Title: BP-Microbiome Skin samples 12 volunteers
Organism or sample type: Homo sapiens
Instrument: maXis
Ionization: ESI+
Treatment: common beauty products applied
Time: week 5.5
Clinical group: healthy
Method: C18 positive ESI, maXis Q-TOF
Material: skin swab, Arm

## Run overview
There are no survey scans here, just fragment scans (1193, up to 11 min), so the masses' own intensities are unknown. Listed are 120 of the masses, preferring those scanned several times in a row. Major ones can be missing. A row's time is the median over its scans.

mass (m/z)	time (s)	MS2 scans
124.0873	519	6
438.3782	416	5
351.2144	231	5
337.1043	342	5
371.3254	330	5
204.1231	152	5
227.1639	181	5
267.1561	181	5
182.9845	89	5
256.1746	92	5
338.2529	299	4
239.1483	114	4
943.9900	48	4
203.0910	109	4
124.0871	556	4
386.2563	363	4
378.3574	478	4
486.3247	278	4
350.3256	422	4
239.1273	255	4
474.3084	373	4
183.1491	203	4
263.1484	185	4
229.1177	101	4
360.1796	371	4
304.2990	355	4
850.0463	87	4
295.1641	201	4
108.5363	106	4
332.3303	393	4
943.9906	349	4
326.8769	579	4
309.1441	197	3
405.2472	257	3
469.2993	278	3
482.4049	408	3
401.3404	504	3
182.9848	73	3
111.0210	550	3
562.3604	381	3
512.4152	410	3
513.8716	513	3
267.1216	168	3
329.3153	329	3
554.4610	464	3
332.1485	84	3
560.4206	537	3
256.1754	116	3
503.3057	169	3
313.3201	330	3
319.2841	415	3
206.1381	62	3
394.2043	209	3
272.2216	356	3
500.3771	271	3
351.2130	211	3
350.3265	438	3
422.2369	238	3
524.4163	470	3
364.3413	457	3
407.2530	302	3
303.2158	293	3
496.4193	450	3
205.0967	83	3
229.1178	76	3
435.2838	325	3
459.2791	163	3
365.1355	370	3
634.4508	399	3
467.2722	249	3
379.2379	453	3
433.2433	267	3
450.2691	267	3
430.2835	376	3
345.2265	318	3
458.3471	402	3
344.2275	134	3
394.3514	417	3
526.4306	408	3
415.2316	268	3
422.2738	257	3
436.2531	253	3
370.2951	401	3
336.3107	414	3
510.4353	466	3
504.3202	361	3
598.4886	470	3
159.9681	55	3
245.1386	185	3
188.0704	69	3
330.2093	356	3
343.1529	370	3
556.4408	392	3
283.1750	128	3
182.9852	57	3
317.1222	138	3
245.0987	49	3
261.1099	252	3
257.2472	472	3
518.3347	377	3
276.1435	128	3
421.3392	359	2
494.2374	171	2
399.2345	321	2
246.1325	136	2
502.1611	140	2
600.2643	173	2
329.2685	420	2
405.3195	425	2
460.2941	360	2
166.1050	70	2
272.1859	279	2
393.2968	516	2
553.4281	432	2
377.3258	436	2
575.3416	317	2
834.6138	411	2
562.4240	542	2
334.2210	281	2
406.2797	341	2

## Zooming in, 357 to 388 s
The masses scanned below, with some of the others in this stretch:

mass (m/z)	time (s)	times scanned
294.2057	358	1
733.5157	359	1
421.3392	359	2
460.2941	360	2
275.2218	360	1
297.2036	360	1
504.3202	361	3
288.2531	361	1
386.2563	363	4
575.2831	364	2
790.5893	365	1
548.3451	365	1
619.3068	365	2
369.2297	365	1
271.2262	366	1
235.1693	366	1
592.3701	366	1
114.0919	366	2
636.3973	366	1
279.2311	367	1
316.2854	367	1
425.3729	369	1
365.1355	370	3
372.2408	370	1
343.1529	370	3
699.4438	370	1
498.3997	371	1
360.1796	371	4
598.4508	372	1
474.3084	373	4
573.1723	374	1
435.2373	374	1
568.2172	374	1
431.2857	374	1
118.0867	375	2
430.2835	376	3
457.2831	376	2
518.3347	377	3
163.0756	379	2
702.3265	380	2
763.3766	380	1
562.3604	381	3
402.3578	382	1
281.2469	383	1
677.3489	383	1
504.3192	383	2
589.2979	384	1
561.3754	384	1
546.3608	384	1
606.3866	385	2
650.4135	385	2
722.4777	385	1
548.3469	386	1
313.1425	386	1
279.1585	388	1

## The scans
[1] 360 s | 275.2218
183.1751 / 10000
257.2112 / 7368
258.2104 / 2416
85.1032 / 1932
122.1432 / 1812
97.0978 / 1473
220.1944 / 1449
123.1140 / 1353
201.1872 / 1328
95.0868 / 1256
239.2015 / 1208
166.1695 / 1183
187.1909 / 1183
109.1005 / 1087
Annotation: Probably MG 12:0, C15H30O4, as [M+H]+. This scan alone may not settle the call.
Peaks:
- 95.0868: C7H11+
- 109.1005: C8H13+
- 183.1751: C12H23O+ (loss of C3H8O3)
- 239.2015: C15H27O2+ (loss of 2 H2O)
- 257.2112: C15H29O3+ (loss of H2O)

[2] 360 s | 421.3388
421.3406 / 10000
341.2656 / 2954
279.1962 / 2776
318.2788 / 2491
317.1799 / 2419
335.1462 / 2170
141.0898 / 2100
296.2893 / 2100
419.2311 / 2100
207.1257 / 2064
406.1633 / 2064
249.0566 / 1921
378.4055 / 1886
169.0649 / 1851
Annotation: Tentative composition C23H46N2NaO3+. This scan alone may not settle the call. Much of the strong signal is not assigned to this ion.

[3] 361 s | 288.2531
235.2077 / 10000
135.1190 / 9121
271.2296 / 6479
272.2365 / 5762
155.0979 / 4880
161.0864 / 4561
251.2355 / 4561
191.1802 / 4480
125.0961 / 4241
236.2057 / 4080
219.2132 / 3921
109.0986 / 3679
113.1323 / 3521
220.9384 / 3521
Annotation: Tentative composition C16H34NO3+. Much of the strong signal is not assigned to this ion.

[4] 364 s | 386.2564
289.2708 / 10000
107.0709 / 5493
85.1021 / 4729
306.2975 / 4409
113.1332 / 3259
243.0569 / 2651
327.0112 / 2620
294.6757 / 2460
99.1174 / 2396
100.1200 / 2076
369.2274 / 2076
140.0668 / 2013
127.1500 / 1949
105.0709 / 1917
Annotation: Precursor loses NH3 to 369.2274, SO3 to 306.2975. By mass alone: 113.1332 C8H17+, 105.0709 C8H9+, 99.1174 C7H15+, 85.1021 C6H13+.

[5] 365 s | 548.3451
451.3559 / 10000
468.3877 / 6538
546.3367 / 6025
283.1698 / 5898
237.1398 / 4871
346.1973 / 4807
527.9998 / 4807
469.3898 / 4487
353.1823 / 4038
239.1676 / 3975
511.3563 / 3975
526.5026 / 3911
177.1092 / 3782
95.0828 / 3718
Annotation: Tentative composition C24H54NO10S+. This scan alone may not settle the call. Much of the strong signal is not assigned to this ion.

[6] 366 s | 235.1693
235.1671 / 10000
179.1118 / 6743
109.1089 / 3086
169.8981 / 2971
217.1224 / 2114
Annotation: Tentative composition C15H23O2+. This scan alone may not settle the call. Much of the strong signal is not assigned to this ion.

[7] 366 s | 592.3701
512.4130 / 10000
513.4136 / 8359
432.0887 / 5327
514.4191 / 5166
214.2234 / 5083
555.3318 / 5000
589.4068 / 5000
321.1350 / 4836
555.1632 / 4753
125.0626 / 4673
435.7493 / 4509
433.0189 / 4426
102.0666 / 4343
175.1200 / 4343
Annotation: Tentative composition C26H58NO11S+. This scan alone may not settle the call.

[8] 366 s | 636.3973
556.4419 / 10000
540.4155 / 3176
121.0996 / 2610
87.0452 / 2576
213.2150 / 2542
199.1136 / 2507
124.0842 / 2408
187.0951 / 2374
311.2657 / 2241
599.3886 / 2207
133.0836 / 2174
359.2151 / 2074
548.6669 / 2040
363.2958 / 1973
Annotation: Precursor loses SO3 to 556.4419. By mass alone: 87.0452 C4H7O2+.

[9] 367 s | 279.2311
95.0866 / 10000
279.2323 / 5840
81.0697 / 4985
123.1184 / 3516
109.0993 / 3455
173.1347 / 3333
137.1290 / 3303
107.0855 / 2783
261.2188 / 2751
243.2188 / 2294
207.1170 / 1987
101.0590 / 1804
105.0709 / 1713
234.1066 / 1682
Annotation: The ion is C18H31O2+.

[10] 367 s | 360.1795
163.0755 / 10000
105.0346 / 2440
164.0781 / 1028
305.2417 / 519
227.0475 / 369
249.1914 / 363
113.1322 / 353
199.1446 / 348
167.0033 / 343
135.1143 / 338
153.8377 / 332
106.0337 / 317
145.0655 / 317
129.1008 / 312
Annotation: The ion is C20H26NO5+. This scan alone may not settle the call.
Peaks:
- 105.0346: C7H5O+
- 163.0755: C10H11O2+

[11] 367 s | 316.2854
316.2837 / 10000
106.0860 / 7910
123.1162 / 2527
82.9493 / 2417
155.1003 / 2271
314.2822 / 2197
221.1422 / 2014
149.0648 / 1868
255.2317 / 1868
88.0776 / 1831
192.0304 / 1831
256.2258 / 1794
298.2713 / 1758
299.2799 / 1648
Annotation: Likely N,N-bis(2-hydroxyethyl)tetradecanamide, CCCCCCCCCCCCCC(=O)N(CCO)CCO or a close isomer (C18H37NO3, [M+H]+).

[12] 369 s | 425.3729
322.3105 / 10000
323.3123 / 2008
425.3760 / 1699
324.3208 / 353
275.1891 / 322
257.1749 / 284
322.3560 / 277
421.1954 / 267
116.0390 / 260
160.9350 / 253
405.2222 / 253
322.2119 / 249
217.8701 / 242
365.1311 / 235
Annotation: Likely formula C25H48N2O3 ([M+H]+, ion C25H49N2O3+). This scan alone may not settle the call.
Candidates, with the chance of each:
- 0.14 CCCCCCCCC=CCCCCCCCC(=O)NCCC[N+](C)(C)CC(=O)[O-] as [M+H]+
- 0.06 CCCCCCCCC=CCCCCCCCC(=O)NCCC[N+](C)(C)CC(=O)O as [M]+
- 0.80 other
Peaks:
- 322.3105: C21H40NO+
- 425.3760: precursor

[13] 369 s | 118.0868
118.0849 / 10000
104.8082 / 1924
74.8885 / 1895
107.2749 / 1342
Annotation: Tentative composition C5H12NO2+. This scan alone may not settle the call.

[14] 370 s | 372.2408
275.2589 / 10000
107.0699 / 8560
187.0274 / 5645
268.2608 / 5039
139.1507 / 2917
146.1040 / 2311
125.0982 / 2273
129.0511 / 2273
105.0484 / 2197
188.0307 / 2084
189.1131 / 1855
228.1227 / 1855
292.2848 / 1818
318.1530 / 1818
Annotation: Tentative composition C16H38NO6S+. This scan alone may not settle the call.

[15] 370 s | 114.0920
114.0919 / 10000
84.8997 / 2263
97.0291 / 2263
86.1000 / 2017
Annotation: Tentative composition C6H12NO+. This scan alone may not settle the call.

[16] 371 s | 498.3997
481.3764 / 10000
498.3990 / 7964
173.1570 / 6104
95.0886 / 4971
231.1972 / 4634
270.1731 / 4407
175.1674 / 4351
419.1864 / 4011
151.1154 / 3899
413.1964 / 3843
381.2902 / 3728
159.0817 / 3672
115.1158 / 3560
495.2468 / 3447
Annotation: The ion is C25H56NO8+. This scan alone may not settle the call. Much of the strong signal is not assigned to this ion.

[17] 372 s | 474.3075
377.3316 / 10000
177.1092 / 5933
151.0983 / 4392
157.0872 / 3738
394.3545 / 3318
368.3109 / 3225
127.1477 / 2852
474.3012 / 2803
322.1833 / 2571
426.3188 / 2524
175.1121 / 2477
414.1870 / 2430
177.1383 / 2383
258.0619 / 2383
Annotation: Tentative composition C21H48NO8S+. This scan alone may not settle the call. Much of the strong signal is not assigned to this ion.

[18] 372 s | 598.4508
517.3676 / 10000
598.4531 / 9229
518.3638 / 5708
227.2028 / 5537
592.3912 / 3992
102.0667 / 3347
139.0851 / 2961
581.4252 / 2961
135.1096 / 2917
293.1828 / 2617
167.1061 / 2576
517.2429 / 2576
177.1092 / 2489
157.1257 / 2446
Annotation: The ion is C30H64NO10+. This scan alone may not settle the call. Much of the strong signal is not assigned to this ion.

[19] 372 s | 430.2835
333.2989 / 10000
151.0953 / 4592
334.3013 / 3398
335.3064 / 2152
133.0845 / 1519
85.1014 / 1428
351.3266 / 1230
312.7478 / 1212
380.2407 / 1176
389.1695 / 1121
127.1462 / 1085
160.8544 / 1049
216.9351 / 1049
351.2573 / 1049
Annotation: [M+NH4]+ of C19H40O7S; a weak lead is 2-[2-(2-tridecoxyethoxy)ethoxy]ethyl hydrogen sulfate, CCCCCCCCCCCCCOCCOCCOCCOS(=O)(=O)O or something close to it. Class: Organic sulfuric acids and derivatives. This scan alone may not settle the call.
Peaks:
- 85.1014: C6H13+
- 133.0845: C6H13O3+
- 151.0953: C6H15O4+
- 333.2989: C19H41O4+ (loss of H3NO3S)
- 351.2573: C18H39O4S+ (loss of CH5NO3)

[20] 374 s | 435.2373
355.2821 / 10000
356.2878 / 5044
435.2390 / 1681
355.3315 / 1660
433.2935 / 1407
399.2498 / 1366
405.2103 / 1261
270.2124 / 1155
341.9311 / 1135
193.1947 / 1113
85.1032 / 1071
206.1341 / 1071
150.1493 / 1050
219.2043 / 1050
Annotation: Comes out with scan 19, and together they fit one molecule, C19H40O7S, as [M+NH4]+ there and [M+Na]+ here. That would make the ion C19H40NaO7S+.

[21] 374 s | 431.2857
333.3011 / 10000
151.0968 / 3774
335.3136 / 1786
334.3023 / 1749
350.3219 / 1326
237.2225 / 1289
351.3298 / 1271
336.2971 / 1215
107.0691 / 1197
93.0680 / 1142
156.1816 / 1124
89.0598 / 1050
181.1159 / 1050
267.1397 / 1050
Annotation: Precursor loses SO3 to 351.3298. By mass alone: 107.0691 C4H11O3+, 89.0598 C4H9O2+.

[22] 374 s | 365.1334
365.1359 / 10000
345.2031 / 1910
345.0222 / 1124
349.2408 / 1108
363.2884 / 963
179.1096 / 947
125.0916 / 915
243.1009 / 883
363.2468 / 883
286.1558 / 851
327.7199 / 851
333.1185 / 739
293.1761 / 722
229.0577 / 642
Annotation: Tentative composition C20H22NaO5+. Another ion of the same compound would help confirm this.

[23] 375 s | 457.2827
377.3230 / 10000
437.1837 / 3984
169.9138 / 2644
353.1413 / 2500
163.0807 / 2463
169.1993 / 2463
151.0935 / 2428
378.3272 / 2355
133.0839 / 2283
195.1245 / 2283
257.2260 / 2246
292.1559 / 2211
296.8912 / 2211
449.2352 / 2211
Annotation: The ion is C21H45O8S+. This scan alone may not settle the call. Much of the strong signal is not assigned to this ion.

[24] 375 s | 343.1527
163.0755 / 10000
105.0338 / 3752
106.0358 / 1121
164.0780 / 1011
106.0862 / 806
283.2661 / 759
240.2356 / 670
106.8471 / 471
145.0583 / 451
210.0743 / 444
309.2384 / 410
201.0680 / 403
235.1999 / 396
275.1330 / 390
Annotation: Likely Di(propylene glycol) dibenzoate, CC(COCC(C)OC(=O)c1ccccc1)OC(=O)c1ccccc1 or a close isomer (C20H22O5, [M+H]+). This scan alone may not settle the call.
Candidates for C20H22O5 [M+H]+, with the chance of each:
- 0.47 Di(propylene glycol) dibenzoate, CC(COCC(C)OC(=O)c1ccccc1)OC(=O)c1ccccc1
- 0.05 2-(2-benzoyloxypropoxy)propyl benzoate, CC(COC(=O)c1ccccc1)OCC(C)OC(=O)c1ccccc1
- 0.05 3-(3-benzoyloxypropoxy)propyl benzoate, O=C(OCCCOCCCOC(=O)c1ccccc1)c1ccccc1
- 0.43 other
Peaks:
- 105.0338: C7H5O+
- 163.0755: C10H11O2+

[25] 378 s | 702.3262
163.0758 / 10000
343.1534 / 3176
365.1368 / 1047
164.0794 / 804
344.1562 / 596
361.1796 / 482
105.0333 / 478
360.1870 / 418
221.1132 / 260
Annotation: Likely formula C20H22O5 ([2M+NH4]+, ion C40H48NO10+). Another ion of the same compound would help confirm this.
Peaks:
- 105.0333: C7H5O+
- 163.0758: C10H11O2+
- 343.1534: C20H23O5+
- 360.1870: C13H30NO10+
- 361.1796: C24H25O3+
- 365.1368: C22H21O5+

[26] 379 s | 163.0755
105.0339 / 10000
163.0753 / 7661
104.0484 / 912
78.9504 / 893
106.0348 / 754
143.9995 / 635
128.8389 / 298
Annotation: Likely formula C10H10O2 ([M+H]+, ion C10H11O2+).
Candidates for C10H10O2 [M+H]+, with the chance of each:
- 0.16 1-(7-methoxycyclohepta-1,3,4,6-tetraen-1-yl)ethanone, COC1=CC=C=CC=C1C(C)=O
- 0.13 Benzoylacetone, CC(=O)CC(=O)c1ccccc1
- 0.12 Allyl benzoate, C=CCOC(=O)c1ccccc1
- 0.59 other
Peaks:
- 105.0339: C7H5O+ (loss of C3H6O)
- 163.0753: precursor

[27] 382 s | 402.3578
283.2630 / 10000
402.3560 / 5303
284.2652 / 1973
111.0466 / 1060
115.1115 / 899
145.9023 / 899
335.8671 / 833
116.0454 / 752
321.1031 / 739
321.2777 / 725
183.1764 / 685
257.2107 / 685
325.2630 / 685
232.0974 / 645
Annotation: Tentative composition C23H48NO4+.
Peaks:
- 115.1115: C7H15O+
- 257.2107: C15H29O3+
- 283.2630: C18H35O2+
- 321.2777: C21H37O2+
- 402.3560: precursor

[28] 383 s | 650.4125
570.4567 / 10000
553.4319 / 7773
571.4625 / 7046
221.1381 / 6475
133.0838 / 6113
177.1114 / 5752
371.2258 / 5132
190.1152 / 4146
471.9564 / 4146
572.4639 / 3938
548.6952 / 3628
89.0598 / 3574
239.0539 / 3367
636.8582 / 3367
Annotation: Precursor loses SO3 to 570.4567. By mass alone: 89.0598 C4H9O2+.

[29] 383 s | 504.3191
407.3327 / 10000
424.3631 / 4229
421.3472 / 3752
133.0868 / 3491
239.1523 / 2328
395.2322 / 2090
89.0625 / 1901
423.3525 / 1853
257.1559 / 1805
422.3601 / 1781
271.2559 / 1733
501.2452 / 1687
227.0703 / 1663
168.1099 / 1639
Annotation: Tentative composition C22H50NO9S+. This scan alone may not settle the call.

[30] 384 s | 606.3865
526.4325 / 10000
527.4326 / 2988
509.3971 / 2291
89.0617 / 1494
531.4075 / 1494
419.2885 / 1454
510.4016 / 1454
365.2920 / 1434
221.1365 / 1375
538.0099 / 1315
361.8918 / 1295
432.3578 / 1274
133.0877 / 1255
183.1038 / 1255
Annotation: Tentative composition C27H60NO11S+. This scan alone may not settle the call.

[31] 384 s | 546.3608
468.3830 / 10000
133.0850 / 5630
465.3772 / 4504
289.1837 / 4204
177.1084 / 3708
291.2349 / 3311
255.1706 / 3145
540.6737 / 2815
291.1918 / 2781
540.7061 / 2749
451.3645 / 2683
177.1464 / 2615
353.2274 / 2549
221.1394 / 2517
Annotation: Unknown.

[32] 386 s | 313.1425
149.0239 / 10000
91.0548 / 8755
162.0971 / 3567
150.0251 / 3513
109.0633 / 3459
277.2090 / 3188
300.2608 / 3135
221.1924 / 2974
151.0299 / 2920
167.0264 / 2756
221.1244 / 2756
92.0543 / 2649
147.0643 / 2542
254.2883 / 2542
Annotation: [M+H]+ of C19H20O4; a weak lead is Benzyl butyl phthalate, CCCCOC(=O)c1ccccc1C(=O)OCc1ccccc1 or something close to it. Much of the strong signal is not assigned to this ion.

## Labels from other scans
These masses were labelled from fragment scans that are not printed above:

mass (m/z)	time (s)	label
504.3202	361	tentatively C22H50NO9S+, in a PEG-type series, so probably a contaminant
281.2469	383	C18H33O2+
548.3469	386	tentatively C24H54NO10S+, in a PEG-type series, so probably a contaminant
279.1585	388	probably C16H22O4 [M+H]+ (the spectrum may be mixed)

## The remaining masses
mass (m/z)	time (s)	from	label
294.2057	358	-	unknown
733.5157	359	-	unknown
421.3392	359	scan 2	tentatively C23H46N2NaO3+ (the spectrum may be mixed)
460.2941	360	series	likely an ethoxylated polymer, one of a series with steps of C2H4O
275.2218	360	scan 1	likely MG 12:0, C15H30O4 [M+H]+
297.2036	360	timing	probably [M+Na]+ of the molecule that gives 275.2218 (likely MG 12:0)
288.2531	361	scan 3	tentatively C16H34NO3+ (the spectrum may be mixed)
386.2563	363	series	likely an ethoxylated polymer, one of a series with steps of C2H4O
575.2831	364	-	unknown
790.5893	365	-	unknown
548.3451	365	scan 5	tentatively C24H54NO10S+ (the spectrum may be mixed), in a PEG-type series, so probably a contaminant
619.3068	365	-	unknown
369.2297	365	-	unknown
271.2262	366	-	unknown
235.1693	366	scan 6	tentatively C15H23O2+ (the spectrum may be mixed)
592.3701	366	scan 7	tentatively C26H58NO11S+, in a PEG-type series, so probably a contaminant
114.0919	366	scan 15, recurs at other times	tentatively C6H12NO+ (perhaps background, or a peak's tail)
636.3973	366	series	likely an ethoxylated polymer, one of a series with steps of C2H4O
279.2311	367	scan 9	probably C18H31O2+
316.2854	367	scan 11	likely N,N-bis(2-hydroxyethyl)tetradecanamide or an isomer, C18H37NO3 [M+H]+, usually a lab contaminant
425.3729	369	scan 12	probably C25H48N2O3 [M+H]+
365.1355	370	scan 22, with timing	probably [M+Na]+ of the molecule that gives 343.1529 (likely Di(propylene glycol) dibenzoate or an isomer), usually a lab contaminant
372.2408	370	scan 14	tentatively C16H38NO6S+
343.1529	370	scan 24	likely Di(propylene glycol) dibenzoate or an isomer, C20H22O5 [M+H]+, usually a lab contaminant
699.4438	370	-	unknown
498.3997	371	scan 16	probably C25H56NO8+ (the spectrum may be mixed)
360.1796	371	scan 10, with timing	probably [M+NH4]+ of the molecule that gives 343.1529 (likely Di(propylene glycol) dibenzoate or an isomer), usually a lab contaminant
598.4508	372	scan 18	probably C30H64NO10+ (the spectrum may be mixed)
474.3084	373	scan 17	tentatively C21H48NO8S+ (the spectrum may be mixed), in a PEG-type series, so probably a contaminant
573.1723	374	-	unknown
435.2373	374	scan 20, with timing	probably [M+Na]+ of the molecule that gives 430.2835 (C19H40O7S), usually a lab contaminant
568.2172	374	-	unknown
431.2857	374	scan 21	unknown
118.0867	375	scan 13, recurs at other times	tentatively C5H12NO2+ (perhaps background, or a peak's tail)
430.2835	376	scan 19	tentatively 2-[2-(2-tridecoxyethoxy)ethoxy]ethyl hydrogen sulfate or an isomer, C19H40O7S [M+NH4]+, usually a lab contaminant
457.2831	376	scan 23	probably C21H45O8S+ (the spectrum may be mixed)
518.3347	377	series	likely an ethoxylated polymer, one of a series with steps of C2H4O
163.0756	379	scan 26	probably C10H10O2 [M+H]+
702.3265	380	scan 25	probably C20H22O5 [2M+NH4]+
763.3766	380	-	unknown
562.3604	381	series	likely an ethoxylated polymer, one of a series with steps of C2H4O
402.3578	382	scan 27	tentatively C23H48NO4+
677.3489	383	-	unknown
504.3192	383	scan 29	tentatively C22H50NO9S+, in a PEG-type series, so probably a contaminant
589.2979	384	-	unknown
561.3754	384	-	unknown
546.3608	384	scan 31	unknown
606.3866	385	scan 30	tentatively C27H60NO11S+, in a PEG-type series, so probably a contaminant
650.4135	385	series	likely an ethoxylated polymer, one of a series with steps of C2H4O
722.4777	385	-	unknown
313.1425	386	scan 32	tentatively Benzyl butyl phthalate or an isomer, C19H20O4 [M+H]+ (the spectrum may be mixed), usually a lab contaminant

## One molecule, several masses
- At 360 s, 2 masses probably come from one molecule, likely MG 12:0 (C15H30O4): 275.2218 [M+H]+ and 297.2036 [M+Na]+.
- At 370 s, 3 masses probably come from one molecule, likely Di(propylene glycol) dibenzoate or an isomer (C20H22O5), usually a lab contaminant: 343.1529 [M+H]+, 365.1355 [M+Na]+ and 360.1796 [M+NH4]+.
- At 376 s, 2 masses probably come from one molecule, tentatively 2-[2-(2-tridecoxyethoxy)ethoxy]ethyl hydrogen sulfate or an isomer (C19H40O7S), usually a lab contaminant: 430.2835 [M+NH4]+ and 435.2373 [M+Na]+.